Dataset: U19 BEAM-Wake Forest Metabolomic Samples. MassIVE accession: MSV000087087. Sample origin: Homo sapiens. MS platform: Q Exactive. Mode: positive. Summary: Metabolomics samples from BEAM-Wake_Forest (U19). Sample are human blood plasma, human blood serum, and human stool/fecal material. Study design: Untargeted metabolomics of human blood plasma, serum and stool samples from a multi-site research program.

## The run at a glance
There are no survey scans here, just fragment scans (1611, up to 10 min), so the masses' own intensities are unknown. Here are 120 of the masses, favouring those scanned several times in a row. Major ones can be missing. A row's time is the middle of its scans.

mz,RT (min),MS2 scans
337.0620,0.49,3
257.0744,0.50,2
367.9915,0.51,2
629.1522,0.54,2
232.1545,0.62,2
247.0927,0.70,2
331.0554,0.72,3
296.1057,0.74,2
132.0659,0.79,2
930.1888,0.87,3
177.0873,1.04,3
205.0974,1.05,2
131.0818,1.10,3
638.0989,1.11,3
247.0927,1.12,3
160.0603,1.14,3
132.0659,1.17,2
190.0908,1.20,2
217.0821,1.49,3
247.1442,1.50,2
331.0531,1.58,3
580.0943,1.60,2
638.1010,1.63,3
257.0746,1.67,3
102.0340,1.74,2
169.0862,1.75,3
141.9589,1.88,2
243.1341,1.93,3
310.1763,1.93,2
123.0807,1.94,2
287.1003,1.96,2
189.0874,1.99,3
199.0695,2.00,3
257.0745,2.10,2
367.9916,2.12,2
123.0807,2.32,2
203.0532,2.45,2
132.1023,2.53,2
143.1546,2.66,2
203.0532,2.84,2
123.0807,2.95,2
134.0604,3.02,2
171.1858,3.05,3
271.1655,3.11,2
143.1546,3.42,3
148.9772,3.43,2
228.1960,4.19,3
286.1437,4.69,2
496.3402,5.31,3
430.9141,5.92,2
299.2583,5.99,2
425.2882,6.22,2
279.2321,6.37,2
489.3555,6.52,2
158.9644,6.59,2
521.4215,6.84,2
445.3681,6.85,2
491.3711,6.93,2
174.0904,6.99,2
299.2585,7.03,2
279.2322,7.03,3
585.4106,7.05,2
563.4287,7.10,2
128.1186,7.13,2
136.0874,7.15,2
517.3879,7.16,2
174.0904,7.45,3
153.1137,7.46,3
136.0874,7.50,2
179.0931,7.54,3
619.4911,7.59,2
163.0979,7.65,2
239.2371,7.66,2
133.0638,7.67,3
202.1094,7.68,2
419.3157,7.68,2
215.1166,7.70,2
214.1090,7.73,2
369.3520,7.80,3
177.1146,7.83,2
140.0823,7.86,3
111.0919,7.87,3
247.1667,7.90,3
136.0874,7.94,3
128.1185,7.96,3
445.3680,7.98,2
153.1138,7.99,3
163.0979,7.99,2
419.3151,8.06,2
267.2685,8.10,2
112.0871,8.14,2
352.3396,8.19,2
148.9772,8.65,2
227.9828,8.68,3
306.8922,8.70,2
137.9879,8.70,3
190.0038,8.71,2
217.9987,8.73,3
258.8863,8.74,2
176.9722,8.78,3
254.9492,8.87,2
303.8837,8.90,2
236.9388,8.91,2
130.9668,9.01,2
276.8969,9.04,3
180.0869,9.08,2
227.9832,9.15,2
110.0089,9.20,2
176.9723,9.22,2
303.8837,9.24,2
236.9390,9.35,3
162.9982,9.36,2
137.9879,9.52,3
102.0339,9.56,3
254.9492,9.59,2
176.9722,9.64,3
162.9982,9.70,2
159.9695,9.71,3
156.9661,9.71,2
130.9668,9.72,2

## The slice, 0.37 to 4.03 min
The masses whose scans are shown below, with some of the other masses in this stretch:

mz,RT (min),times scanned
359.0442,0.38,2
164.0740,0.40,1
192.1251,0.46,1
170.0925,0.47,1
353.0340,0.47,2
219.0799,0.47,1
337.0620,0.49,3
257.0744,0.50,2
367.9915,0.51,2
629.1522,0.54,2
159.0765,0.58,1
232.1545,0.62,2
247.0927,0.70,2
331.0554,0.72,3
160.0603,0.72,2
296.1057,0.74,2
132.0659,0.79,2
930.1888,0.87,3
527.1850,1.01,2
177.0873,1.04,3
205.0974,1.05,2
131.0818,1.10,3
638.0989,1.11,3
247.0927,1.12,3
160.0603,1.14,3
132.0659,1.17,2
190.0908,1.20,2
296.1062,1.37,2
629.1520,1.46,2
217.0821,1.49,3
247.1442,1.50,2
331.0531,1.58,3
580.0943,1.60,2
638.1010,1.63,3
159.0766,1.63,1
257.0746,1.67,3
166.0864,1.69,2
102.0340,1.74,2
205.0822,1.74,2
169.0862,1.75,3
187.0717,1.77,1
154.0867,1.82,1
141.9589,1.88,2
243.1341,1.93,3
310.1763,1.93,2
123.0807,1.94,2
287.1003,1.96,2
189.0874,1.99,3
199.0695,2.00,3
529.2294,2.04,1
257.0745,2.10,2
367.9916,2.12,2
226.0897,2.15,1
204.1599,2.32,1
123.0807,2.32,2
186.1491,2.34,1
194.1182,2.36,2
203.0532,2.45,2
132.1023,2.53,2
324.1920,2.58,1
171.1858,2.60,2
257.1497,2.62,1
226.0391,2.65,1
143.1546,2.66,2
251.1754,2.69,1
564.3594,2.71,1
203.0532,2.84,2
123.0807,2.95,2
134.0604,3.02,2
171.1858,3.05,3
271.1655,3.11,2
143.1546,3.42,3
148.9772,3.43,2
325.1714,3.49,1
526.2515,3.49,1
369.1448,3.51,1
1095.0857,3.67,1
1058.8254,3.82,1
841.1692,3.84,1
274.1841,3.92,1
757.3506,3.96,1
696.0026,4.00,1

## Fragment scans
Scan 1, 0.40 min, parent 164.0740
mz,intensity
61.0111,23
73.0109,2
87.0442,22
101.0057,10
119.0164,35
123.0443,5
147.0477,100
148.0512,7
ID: The ion is C6H14NO2S+. Likely class: Carboxylic acids and derivatives.
Assigned peaks:
147.0477 C6H11O2S+ (NH3 lost)
119.0164 C4H7O2S+ (C2H7N lost)
101.0057 C4H5OS+
87.0442 C4H7O2+ (C2H7NS lost)
61.0111 C2H5S+

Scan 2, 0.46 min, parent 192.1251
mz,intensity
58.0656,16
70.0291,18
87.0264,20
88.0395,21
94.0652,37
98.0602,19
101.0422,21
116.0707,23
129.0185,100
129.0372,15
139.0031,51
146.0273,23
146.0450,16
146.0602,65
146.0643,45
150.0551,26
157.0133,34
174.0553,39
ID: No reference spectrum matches. Formula: undetermined. Low-mass fragments fit 116.0707 C5H10NO2+, 88.0395 C3H6NO2+, 58.0656 C3H8N+.

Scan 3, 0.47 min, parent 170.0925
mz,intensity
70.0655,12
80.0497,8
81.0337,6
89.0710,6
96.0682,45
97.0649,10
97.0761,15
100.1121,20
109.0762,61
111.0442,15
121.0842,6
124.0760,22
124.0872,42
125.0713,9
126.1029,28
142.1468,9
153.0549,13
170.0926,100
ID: C7H12N3O2+; most likely C7H11N3O2 as [M+H]+. No structure assigned.
Assigned peaks:
170.0926 C7H12N3O2+ (precursor)
126.1029 C6H12N3+ (CO2 lost)
125.0713 C6H9N2O+ (CH3NO lost)
124.0872 C6H10N3+ (CH2O2 lost)
111.0442 C6H7O2+ (CH5N3 lost)
109.0762 C6H9N2+ (CH3NO2 lost)
97.0761 C5H9N2+ (C2H3NO2 lost)
97.0649 C6H9O+ (CH3N3O lost)
89.0710 C3H9N2O+ (C4H3NO lost)
81.0337 C5H5O+ (C2H7N3O lost)
80.0497 C5H6N+ (C2H6N2O2 lost)
70.0655 C4H8N+

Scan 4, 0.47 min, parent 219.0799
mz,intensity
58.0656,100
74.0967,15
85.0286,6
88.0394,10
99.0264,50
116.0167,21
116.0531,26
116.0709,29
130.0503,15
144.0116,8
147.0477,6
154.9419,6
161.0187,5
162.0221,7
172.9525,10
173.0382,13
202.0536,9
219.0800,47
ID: C8H15N2O3S+; most likely C8H14N2O3S as [M+H]+. No structure assigned. Likely class: Carboxylic acids and derivatives.
Assigned peaks:
219.0800 C8H15N2O3S+ (precursor)
202.0536 C8H12NO3S+ (NH3 lost)
173.0382 C6H9N2O2S+ (C2H6O lost)
162.0221 C5H8NO3S+ (C3H7N lost)
147.0477 C6H11O2S+ (C2H4N2O lost)
144.0116 C5H6NO2S+ (C3H9NO lost)
130.0503 C5H8NO3+ (C3H7NS lost)
116.0709 C5H10NO2+
116.0531 C5H10NS+
116.0167 C4H6NOS+
99.0264 C5H7S+
88.0394 C3H6NO2+
85.0286 C4H5O2+
74.0967 C4H12N+
58.0656 C3H8N+
Structure candidates for C8H14N2O3S [M+H]+, most likely first:
0.18 CC1(C)NC(C(=O)NCC(=O)O)CS1 (in silico)
0.04 CCC1NC(C(=O)NCC(=O)O)CS1 (in silico)
0.78 something else

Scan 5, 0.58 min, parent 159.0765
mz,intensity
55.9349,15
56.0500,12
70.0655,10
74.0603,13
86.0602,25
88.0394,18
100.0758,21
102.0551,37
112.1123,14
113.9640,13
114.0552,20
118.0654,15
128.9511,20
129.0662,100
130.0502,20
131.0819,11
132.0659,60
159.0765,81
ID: The ion is C6H11N2O3+.
Assigned peaks:
159.0765 C6H11N2O3+ (precursor)
132.0659 C5H10NO3+ (HCN lost)
131.0819 C5H11N2O2+ (CO lost)
130.0502 C5H8NO3+ (CH3N lost)
129.0662 C5H9N2O2+ (CH2O lost)
114.0552 C5H8NO2+ (CH3NO lost)
102.0551 C4H8NO2+ (C2H3NO lost)
100.0758 C5H10NO+ (CHNO2 lost)
88.0394 C3H6NO2+ (C3H5NO lost)
86.0602 C4H8NO+ (C2H3NO2 lost)
74.0603 C3H8NO+ (C3H3NO2 lost)
70.0655 C4H8N+ (C2H3NO3 lost)
56.0500 C3H6N+

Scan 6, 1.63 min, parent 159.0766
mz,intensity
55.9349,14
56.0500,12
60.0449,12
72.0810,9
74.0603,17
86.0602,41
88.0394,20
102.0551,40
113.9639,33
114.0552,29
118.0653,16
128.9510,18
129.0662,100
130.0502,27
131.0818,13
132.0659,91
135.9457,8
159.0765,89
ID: The ion is C6H11N2O3+.
Assigned peaks:
159.0765 C6H11N2O3+ (precursor)
132.0659 C5H10NO3+ (HCN lost)
131.0818 C5H11N2O2+ (CO lost)
130.0502 C5H8NO3+ (CH3N lost)
129.0662 C5H9N2O2+ (CH2O lost)
114.0552 C5H8NO2+ (CH3NO lost)
102.0551 C4H8NO2+ (C2H3NO lost)
88.0394 C3H6NO2+ (C3H5NO lost)
86.0602 C4H8NO+ (C2H3NO2 lost)
74.0603 C3H8NO+ (C3H3NO2 lost)
72.0810 C4H10N+ (C2HNO3 lost)
60.0449 C2H6NO+ (C4H5NO2 lost)
56.0500 C3H6N+

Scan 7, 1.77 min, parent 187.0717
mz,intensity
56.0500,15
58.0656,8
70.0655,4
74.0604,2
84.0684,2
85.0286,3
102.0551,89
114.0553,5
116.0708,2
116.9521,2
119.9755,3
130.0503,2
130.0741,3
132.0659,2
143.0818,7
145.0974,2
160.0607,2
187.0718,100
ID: Best ion formula, uncertain: C7H11N2O4+.
Assigned peaks:
187.0718 C7H11N2O4+ (precursor)
143.0818 C6H11N2O2+ (CO2 lost)
114.0553 C5H8NO2+ (C2H3NO2 lost)
102.0551 C4H8NO2+ (C3H3NO2 lost)
70.0655 C4H8N+
58.0656 C3H8N+
56.0500 C3H6N+
Structure candidates for C7H11N2O4 [M]+, most likely first:
0.11 O=C(O)C[N+]1(CC(=O)O)C=NCC1
0.89 something else

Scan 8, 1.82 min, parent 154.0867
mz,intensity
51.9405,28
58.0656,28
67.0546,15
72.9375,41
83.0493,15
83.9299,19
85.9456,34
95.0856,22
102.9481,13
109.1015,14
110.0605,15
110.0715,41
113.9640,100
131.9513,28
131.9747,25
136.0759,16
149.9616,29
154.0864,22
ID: Best ion formula, uncertain: C8H12NO2+. This spectrum alone may not be enough to confirm it. Much of the strong signal is not assigned to this ion.

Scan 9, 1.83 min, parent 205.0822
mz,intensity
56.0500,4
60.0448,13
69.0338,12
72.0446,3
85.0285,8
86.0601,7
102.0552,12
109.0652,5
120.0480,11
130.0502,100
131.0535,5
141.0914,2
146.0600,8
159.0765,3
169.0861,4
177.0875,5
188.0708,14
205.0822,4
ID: Best ion formula, uncertain: C7H13N2O5+. Likely class: Carboxylic acids and derivatives.
Assigned peaks:
205.0822 C7H13N2O5+ (precursor)
177.0875 C6H13N2O4+ (CO lost)
130.0502 C5H8NO3+ (C2H5NO2 lost)
102.0552 C4H8NO2+
86.0601 C4H8NO+
85.0285 C4H5O2+
69.0338 C4H5O+
60.0448 C2H6NO+
56.0500 C3H6N+

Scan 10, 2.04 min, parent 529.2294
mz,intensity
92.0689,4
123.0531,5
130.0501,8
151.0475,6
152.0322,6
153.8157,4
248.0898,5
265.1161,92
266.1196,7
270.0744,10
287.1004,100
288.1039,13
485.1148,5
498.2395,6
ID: Best ion formula, uncertain: C26H33N4O8+.
Assigned peaks:
287.1004 C12H17NO7+•
130.0501 C5H8NO3+

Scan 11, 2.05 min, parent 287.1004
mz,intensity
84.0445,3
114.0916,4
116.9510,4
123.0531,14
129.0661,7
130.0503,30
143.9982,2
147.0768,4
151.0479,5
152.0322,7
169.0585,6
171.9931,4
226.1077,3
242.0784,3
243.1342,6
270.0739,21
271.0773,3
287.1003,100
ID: Phenylacetylglutamine, NC(=O)CCC(NC(=O)Cc1ccccc1)C(=O)O; C13H16N2O4, [M+Na]+. No standard was run.
Assigned peaks:
287.1003 C13H16N2NaO4+ (precursor)
270.0739 C13H13NNaO4+ (NH3 lost)
242.0784 C12H13NNaO3+ (CH3NO lost)
169.0585 C5H10N2NaO3+
152.0322 C5H7NNaO3+
151.0479 C5H8N2NaO2+
147.0768 C5H11N2O3+ (piece *NC(CCC(N)=O)C(=O)O)
130.0503 C5H8NO3+ (piece *C(CCC(N)=O)C(=O)O)
129.0661 C5H9N2O2+
123.0531 C4H8N2NaO+
114.0916 C6H12NO+
84.0445 C4H6NO+
Structure candidates for C13H16N2O4 [M+Na]+, most likely first:
1.00 Phenylacetylglutamine, NC(=O)CCC(NC(=O)Cc1ccccc1)C(=O)O
0.00 something else

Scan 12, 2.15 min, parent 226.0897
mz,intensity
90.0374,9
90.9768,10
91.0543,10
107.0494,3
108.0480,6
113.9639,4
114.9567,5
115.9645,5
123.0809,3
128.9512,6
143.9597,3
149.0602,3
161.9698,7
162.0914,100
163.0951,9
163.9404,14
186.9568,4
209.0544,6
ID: C11H16NO2S+; most likely C11H15NO2S as [M+H]+. No structure assigned. Likely class: Benzene and substituted derivatives.
Assigned peaks:
162.0914 C10H12NO+ (CH4OS lost)
113.9639 C3NO2S+
108.0480 C3H10NOS+
91.0543 C7H7+
90.0374 C3H8NS+
Structure candidates for C11H15NO2S [M+H]+, most likely first:
0.14 C[S+]([O-])CCNC(=O)Cc1ccccc1 (in silico)
0.86 something else

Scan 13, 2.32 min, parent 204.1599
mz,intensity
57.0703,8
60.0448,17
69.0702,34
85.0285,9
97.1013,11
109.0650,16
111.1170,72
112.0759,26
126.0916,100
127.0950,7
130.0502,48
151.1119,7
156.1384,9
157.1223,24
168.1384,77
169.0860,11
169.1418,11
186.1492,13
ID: The ion is C10H22NO3+.
Assigned peaks:
186.1492 C10H20NO2+ (H2O lost)
168.1384 C10H18NO+ (2 H2O lost)
157.1223 C9H17O2+ (CH5NO lost)
156.1384 C9H18NO+ (CH4O2 lost)
151.1119 C10H15O+ (2 H2O + NH3 lost)
126.0916 C7H12NO+
112.0759 C6H10NO+
111.1170 C8H15+ (C2H7NO3 lost)
109.0650 C7H9O+
97.1013 C7H13+
85.0285 C4H5O2+
69.0702 C5H9+
60.0448 C2H6NO+
57.0703 C4H9+

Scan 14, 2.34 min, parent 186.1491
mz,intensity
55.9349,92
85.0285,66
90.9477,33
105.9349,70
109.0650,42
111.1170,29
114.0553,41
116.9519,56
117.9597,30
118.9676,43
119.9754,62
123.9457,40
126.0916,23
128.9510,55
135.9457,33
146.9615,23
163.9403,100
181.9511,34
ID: Best ion formula, uncertain: C10H20NO2+. Much of the strong signal is not assigned to this ion.

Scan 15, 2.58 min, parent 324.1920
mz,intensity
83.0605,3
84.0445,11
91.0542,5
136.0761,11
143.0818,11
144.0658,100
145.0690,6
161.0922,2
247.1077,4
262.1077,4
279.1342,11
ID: Best ion formula, uncertain: C16H26N3O4+. This ion alone may not settle the call.
Assigned peaks:
279.1342 C14H19N2O4+ (C2H7N lost)
247.1077 C13H15N2O3+
144.0658 C6H10NO3+
143.0818 C6H11N2O2+
136.0761 C8H10NO+
91.0542 C7H7+
84.0445 C4H6NO+

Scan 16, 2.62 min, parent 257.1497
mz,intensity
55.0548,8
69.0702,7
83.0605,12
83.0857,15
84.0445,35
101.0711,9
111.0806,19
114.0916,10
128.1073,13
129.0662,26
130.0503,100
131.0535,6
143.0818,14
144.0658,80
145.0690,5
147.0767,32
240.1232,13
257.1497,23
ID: Tentatively 5-amino-2-(hept-2-enoylamino)-5-oxopentanoic acid, CCCCC=CC(=O)NC(CCC(N)=O)C(=O)O or a related isomer (C12H20N2O4, [M+H]+). This structure is predicted, not taken from a compound database. Likely class: Carboxylic acids and derivatives.
Assigned peaks:
257.1497 C12H21N2O4+ (precursor)
240.1232 C12H18NO4+ (NH3 lost)
147.0767 C5H11N2O3+
144.0658 C6H10NO3+
143.0818 C6H11N2O2+
130.0503 C5H8NO3+
129.0662 C5H9N2O2+
128.1073 C7H14NO+
114.0916 C6H12NO+
111.0806 C7H11O+
101.0711 C4H9N2O+
84.0445 C4H6NO+
83.0857 C6H11+
83.0605 C4H7N2+
69.0702 C5H9+
55.0548 C4H7+

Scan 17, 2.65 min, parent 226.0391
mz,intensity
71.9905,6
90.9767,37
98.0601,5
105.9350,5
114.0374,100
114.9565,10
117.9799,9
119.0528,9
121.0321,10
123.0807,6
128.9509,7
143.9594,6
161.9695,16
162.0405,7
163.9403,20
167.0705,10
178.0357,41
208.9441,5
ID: C7H16NOS3+; most likely C7H15NOS3 as [M+H]+. No structure assigned.
Assigned peaks:
178.0357 C6H12NOS2+ (CH4S lost)
162.0405 C6H12NS2+ (CH4OS lost)
128.9509 CH5OS3+ (C6H11N lost)
119.0528 C5H11OS+
114.0374 C5H8NS+
98.0601 C5H8NO+
71.9905 C2H2NS+
Structure candidates for C7H15NOS3 [M+H]+, most likely first:
0.33 methyl N-(4-methylsulfinylbutyl)carbamodithioate, CSC(=S)NCCCCS(C)=O
0.67 something else

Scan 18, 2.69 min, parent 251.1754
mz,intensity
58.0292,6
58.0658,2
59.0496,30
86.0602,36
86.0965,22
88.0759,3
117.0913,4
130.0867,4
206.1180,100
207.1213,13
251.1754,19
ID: rivastigmine, CCN(C)C(=O)Oc1cccc(C(C)N(C)C)c1; C14H22N2O2, [M+H]+. No standard was run. Likely class: Benzene and substituted derivatives.
Assigned peaks:
251.1754 C14H23N2O2+ (precursor)
206.1180 C12H16NO2+ (C2H7N lost)
86.0965 C5H12N+
86.0602 C4H8NO+ (piece *C(=O)N(C)CC)
59.0496 C3H7O+
58.0292 C2H4NO+
Structure candidates for C14H22N2O2 [M+H]+, most likely first:
0.96 rivastigmine, CCN(C)C(=O)Oc1cccc(C(C)N(C)C)c1
0.04 something else

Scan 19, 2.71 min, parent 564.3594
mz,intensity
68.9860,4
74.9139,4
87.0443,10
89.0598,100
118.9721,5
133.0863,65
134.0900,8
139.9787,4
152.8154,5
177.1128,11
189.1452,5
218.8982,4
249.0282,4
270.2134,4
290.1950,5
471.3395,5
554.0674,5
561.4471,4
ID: Tentatively dodecaethylene glycol, OCCOCCOCCOCCOCCOCCOCCOCCOCCOCCOCCOCCO (C24H50O13, [M+NH4]+). This scan alone may not settle the call.
Assigned peaks:
177.1128 C8H17O4+
133.0863 C6H13O3+
89.0598 C4H9O2+
87.0443 C4H7O2+
Structure candidates for C24H50O13 [M+NH4]+, most likely first:
0.53 dodecaethylene glycol, OCCOCCOCCOCCOCCOCCOCCOCCOCCOCCOCCOCCO
0.47 something else

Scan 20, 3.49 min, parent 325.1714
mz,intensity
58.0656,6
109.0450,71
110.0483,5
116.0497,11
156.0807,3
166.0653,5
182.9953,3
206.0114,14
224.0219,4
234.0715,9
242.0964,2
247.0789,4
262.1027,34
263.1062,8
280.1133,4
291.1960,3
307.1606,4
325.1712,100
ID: Neutral formula C20H21FN2O ([M+H]+); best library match Citalopram, SMILES CN(C)CCCC1(c2ccc(F)cc2)OCc2cc(C#N)ccc21.
Assigned peaks:
325.1712 C20H22FN2O+ (precursor)
307.1606 C20H20FN2+ (H2O lost)
280.1133 C18H15FNO+ (C2H7N lost)
262.1027 C18H13FN+
166.0653 C12H8N+
156.0807 C11H10N+
116.0497 C8H6N+
109.0450 C7H6F+ fluorobenzyl
58.0656 C3H8N+ dimethyliminium

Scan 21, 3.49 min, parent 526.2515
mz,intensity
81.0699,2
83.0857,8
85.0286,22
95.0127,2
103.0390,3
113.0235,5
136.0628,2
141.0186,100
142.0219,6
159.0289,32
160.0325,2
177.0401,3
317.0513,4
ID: C22H40NO13+; most likely C22H36O13 as [M+NH4]+. No structure assigned.
Assigned peaks:
159.0289 C6H7O5+
141.0186 C6H5O4+
113.0235 C5H5O3+
85.0286 C4H5O2+
83.0857 C6H11+

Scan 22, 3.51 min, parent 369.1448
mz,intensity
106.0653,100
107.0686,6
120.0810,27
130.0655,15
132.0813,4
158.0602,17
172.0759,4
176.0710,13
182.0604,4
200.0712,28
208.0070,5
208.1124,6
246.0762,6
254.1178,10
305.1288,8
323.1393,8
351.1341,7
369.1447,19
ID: C20H21N2O5+; most likely C20H20N2O5 as [M+H]+. No structure assigned.
Assigned peaks:
369.1447 C20H21N2O5+ (precursor)
351.1341 C20H19N2O4+ (H2O lost)
323.1393 C19H19N2O3+ (CH2O2 lost)
305.1288 C19H17N2O2+ (CH2O2 + H2O lost)
254.1178 C16H16NO2+
246.0762 C13H12NO4+
208.1124 C15H14N+
200.0712 C12H10NO2+
182.0604 C12H8NO+
176.0710 C10H10NO2+
158.0602 C10H8NO+
130.0655 C9H8N+
120.0810 C8H10N+
106.0653 C7H8N+
Structure candidates for C20H20N2O5 [M+H]+, most likely first:
0.13 O=C(O)CC(N=Cc1ccccc1)C(=O)NC(Cc1ccccc1)C(=O)O (in silico)
0.05 O=C(O)CC1NC(c2ccccc2)N(C(Cc2ccccc2)C(=O)O)C1=O (in silico)
0.82 something else

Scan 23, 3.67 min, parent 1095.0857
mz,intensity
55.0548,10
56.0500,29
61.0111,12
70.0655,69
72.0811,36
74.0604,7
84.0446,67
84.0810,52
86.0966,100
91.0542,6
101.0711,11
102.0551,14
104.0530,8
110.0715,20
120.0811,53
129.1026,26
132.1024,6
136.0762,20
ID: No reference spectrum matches. Formula: undetermined. Low-mass fragments fit 136.0762 C8H10NO+, 132.1024 C6H14NO2+, 129.1026 C6H13N2O+, 120.0811 C8H10N+, 110.0715 C5H8N3+, 102.0551 C4H8NO2+, 101.0711 C4H9N2O+, 91.0542 C7H7+, 86.0966 C5H12N+, 84.0810 C5H10N+, 84.0446 C4H6NO+, 74.0604 C3H8NO+, 72.0811 C4H10N+, 70.0655 C4H8N+, 56.0500 C3H6N+, 55.0548 C4H7+.

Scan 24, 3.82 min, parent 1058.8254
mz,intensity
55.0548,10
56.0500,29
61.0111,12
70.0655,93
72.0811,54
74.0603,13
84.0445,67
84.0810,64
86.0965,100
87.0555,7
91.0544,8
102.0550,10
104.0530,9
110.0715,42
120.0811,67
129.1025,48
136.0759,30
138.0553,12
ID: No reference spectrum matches. Formula: undetermined. Low-mass fragments fit 138.0553 C7H8NO2+, 136.0759 C8H10NO+, 129.1025 C6H13N2O+, 120.0811 C8H10N+, 110.0715 C5H8N3+, 102.0550 C4H8NO2+, 91.0544 C7H7+, 87.0555 C3H7N2O+, 86.0965 C5H12N+, 84.0810 C5H10N+, 84.0445 C4H6NO+, 74.0603 C3H8NO+, 72.0811 C4H10N+, 70.0655 C4H8N+, 56.0500 C3H6N+, 55.0548 C4H7+.

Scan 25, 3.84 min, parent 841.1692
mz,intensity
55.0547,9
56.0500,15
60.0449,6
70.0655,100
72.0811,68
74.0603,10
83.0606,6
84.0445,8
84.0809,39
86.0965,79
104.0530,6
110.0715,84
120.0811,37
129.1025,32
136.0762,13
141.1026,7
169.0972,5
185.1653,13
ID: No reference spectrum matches. Formula: undetermined. Low-mass fragments fit 169.0972 C8H13N2O2+, 141.1026 C7H13N2O+, 136.0762 C8H10NO+, 129.1025 C6H13N2O+, 120.0811 C8H10N+, 110.0715 C5H8N3+, 86.0965 C5H12N+, 84.0809 C5H10N+, 84.0445 C4H6NO+, 83.0606 C4H7N2+, 74.0603 C3H8NO+, 72.0811 C4H10N+, 70.0655 C4H8N+, 60.0449 C2H6NO+, 56.0500 C3H6N+, 55.0547 C4H7+.

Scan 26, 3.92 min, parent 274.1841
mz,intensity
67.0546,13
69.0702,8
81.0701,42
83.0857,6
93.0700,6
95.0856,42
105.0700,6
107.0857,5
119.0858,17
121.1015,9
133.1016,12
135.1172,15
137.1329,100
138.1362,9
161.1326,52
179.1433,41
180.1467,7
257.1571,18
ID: The ion is C14H28NO2S+.
Assigned peaks:
257.1571 C14H25O2S+ (NH3 lost)
179.1433 C12H19O+
161.1326 C12H17+
137.1329 C10H17+
135.1172 C10H15+
133.1016 C10H13+
121.1015 C9H13+
119.0858 C9H11+
107.0857 C8H11+
105.0700 C8H9+
95.0856 C7H11+
93.0700 C7H9+
83.0857 C6H11+
81.0701 C6H9+
69.0702 C5H9+
67.0546 C5H7+

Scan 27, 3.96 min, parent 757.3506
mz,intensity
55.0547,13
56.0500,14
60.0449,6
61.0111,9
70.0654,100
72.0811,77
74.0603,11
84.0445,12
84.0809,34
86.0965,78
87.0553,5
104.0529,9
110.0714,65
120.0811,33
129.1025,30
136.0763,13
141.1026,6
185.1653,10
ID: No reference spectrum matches. Tentative formulas, best first: C34H53N4O15+, score 0.10. Low-mass fragments fit 141.1026 C7H13N2O+, 136.0763 C8H10NO+, 129.1025 C6H13N2O+, 120.0811 C8H10N+, 110.0714 C5H8N3+, 86.0965 C5H12N+, 84.0809 C5H10N+, 84.0445 C4H6NO+, 74.0603 C3H8NO+, 72.0811 C4H10N+, 70.0654 C4H8N+, 60.0449 C2H6NO+, 56.0500 C3H6N+, 55.0547 C4H7+.

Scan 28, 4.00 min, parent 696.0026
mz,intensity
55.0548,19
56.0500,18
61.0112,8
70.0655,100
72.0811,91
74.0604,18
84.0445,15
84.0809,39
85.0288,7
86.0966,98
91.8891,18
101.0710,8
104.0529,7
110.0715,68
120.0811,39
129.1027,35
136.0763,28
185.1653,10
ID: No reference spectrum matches. Formula: undetermined. Low-mass fragments fit 136.0763 C8H10NO+, 129.1027 C6H13N2O+, 120.0811 C8H10N+, 110.0715 C5H8N3+, 101.0710 C4H9N2O+, 86.0966 C5H12N+, 85.0288 C4H5O2+, 84.0809 C5H10N+, 84.0445 C4H6NO+, 74.0604 C3H8NO+, 72.0811 C4H10N+, 70.0655 C4H8N+, 56.0500 C3H6N+, 55.0548 C4H7+.

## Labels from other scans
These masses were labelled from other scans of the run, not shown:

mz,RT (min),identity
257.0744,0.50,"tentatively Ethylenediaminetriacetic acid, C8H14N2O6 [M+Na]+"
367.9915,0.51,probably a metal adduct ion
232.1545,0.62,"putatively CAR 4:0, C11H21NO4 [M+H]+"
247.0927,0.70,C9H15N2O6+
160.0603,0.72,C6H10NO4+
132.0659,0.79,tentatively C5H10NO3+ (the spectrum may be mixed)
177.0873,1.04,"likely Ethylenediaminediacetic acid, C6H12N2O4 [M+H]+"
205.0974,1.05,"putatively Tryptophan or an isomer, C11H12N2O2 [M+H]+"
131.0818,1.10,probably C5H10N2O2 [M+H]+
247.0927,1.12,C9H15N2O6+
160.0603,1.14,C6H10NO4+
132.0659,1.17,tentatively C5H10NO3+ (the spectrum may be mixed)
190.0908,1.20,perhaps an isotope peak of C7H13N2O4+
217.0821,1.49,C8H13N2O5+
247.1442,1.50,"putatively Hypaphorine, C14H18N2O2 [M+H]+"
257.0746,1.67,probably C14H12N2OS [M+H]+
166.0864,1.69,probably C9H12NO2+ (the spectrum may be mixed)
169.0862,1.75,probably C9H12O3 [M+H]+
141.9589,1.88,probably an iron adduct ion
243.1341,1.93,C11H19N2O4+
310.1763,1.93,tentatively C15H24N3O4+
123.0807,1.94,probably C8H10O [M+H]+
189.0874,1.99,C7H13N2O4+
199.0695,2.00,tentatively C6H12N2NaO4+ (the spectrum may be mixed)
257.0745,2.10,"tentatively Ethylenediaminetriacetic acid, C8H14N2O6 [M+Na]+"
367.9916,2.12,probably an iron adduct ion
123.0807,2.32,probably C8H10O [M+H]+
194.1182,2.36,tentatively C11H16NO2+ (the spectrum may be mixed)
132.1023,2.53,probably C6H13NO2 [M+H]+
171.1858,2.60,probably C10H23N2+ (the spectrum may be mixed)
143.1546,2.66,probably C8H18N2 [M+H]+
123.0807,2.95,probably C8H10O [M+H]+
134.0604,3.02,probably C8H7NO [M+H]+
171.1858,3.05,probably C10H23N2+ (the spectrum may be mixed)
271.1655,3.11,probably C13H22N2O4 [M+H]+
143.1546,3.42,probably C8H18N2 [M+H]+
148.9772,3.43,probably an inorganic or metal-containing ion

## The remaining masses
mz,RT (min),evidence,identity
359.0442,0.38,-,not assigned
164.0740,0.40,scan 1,C6H14NO2S+
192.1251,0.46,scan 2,not assigned
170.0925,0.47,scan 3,probably C7H11N3O2 [M+H]+
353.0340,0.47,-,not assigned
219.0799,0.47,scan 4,probably C8H14N2O3S [M+H]+
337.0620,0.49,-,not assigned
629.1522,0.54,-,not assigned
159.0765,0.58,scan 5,C6H11N2O3+
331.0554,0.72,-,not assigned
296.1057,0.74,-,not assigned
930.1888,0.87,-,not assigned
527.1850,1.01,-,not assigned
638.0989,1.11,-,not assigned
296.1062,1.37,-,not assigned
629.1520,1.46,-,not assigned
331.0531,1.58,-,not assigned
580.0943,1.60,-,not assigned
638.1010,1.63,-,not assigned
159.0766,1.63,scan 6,C6H11N2O3+
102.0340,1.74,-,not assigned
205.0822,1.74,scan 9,tentatively C7H13N2O5+
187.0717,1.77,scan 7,tentatively C7H11N2O4+
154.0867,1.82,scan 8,tentatively C8H12NO2+ (the spectrum may be mixed)
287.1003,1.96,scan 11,"Phenylacetylglutamine, C13H16N2O4 [M+Na]+"
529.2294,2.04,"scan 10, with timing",probably [2M+H]+ of the molecule that gives 287.1003 (Phenylacetylglutamine)
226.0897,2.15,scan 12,probably C11H15NO2S [M+H]+
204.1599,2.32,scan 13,C10H22NO3+
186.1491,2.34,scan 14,tentatively C10H20NO2+ (the spectrum may be mixed)
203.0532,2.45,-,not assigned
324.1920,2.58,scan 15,tentatively C16H26N3O4+
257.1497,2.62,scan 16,"tentatively 5-amino-2-(hept-2-enoylamino)-5-oxopentanoic acid or an isomer, C12H20N2O4 [M+H]+"
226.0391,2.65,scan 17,probably C7H15NOS3 [M+H]+
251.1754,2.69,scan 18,"rivastigmine, C14H22N2O2 [M+H]+"
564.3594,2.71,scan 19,"tentatively dodecaethylene glycol, C24H50O13 [M+NH4]+, usually a lab contaminant"
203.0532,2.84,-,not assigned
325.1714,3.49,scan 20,"putatively Citalopram, C20H21FN2O [M+H]+"
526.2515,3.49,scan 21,probably C22H36O13 [M+NH4]+
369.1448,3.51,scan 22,probably C20H20N2O5 [M+H]+
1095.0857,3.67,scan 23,not assigned
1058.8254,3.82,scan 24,not assigned
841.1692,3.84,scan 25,not assigned
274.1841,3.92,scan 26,C14H28NO2S+
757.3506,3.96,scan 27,not assigned
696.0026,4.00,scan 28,not assigned

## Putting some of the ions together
- At 1.96 min, 2 masses probably come from one molecule, Phenylacetylglutamine (C13H16N2O4): 287.1003 [M+Na]+ and 529.2294 [2M+H]+.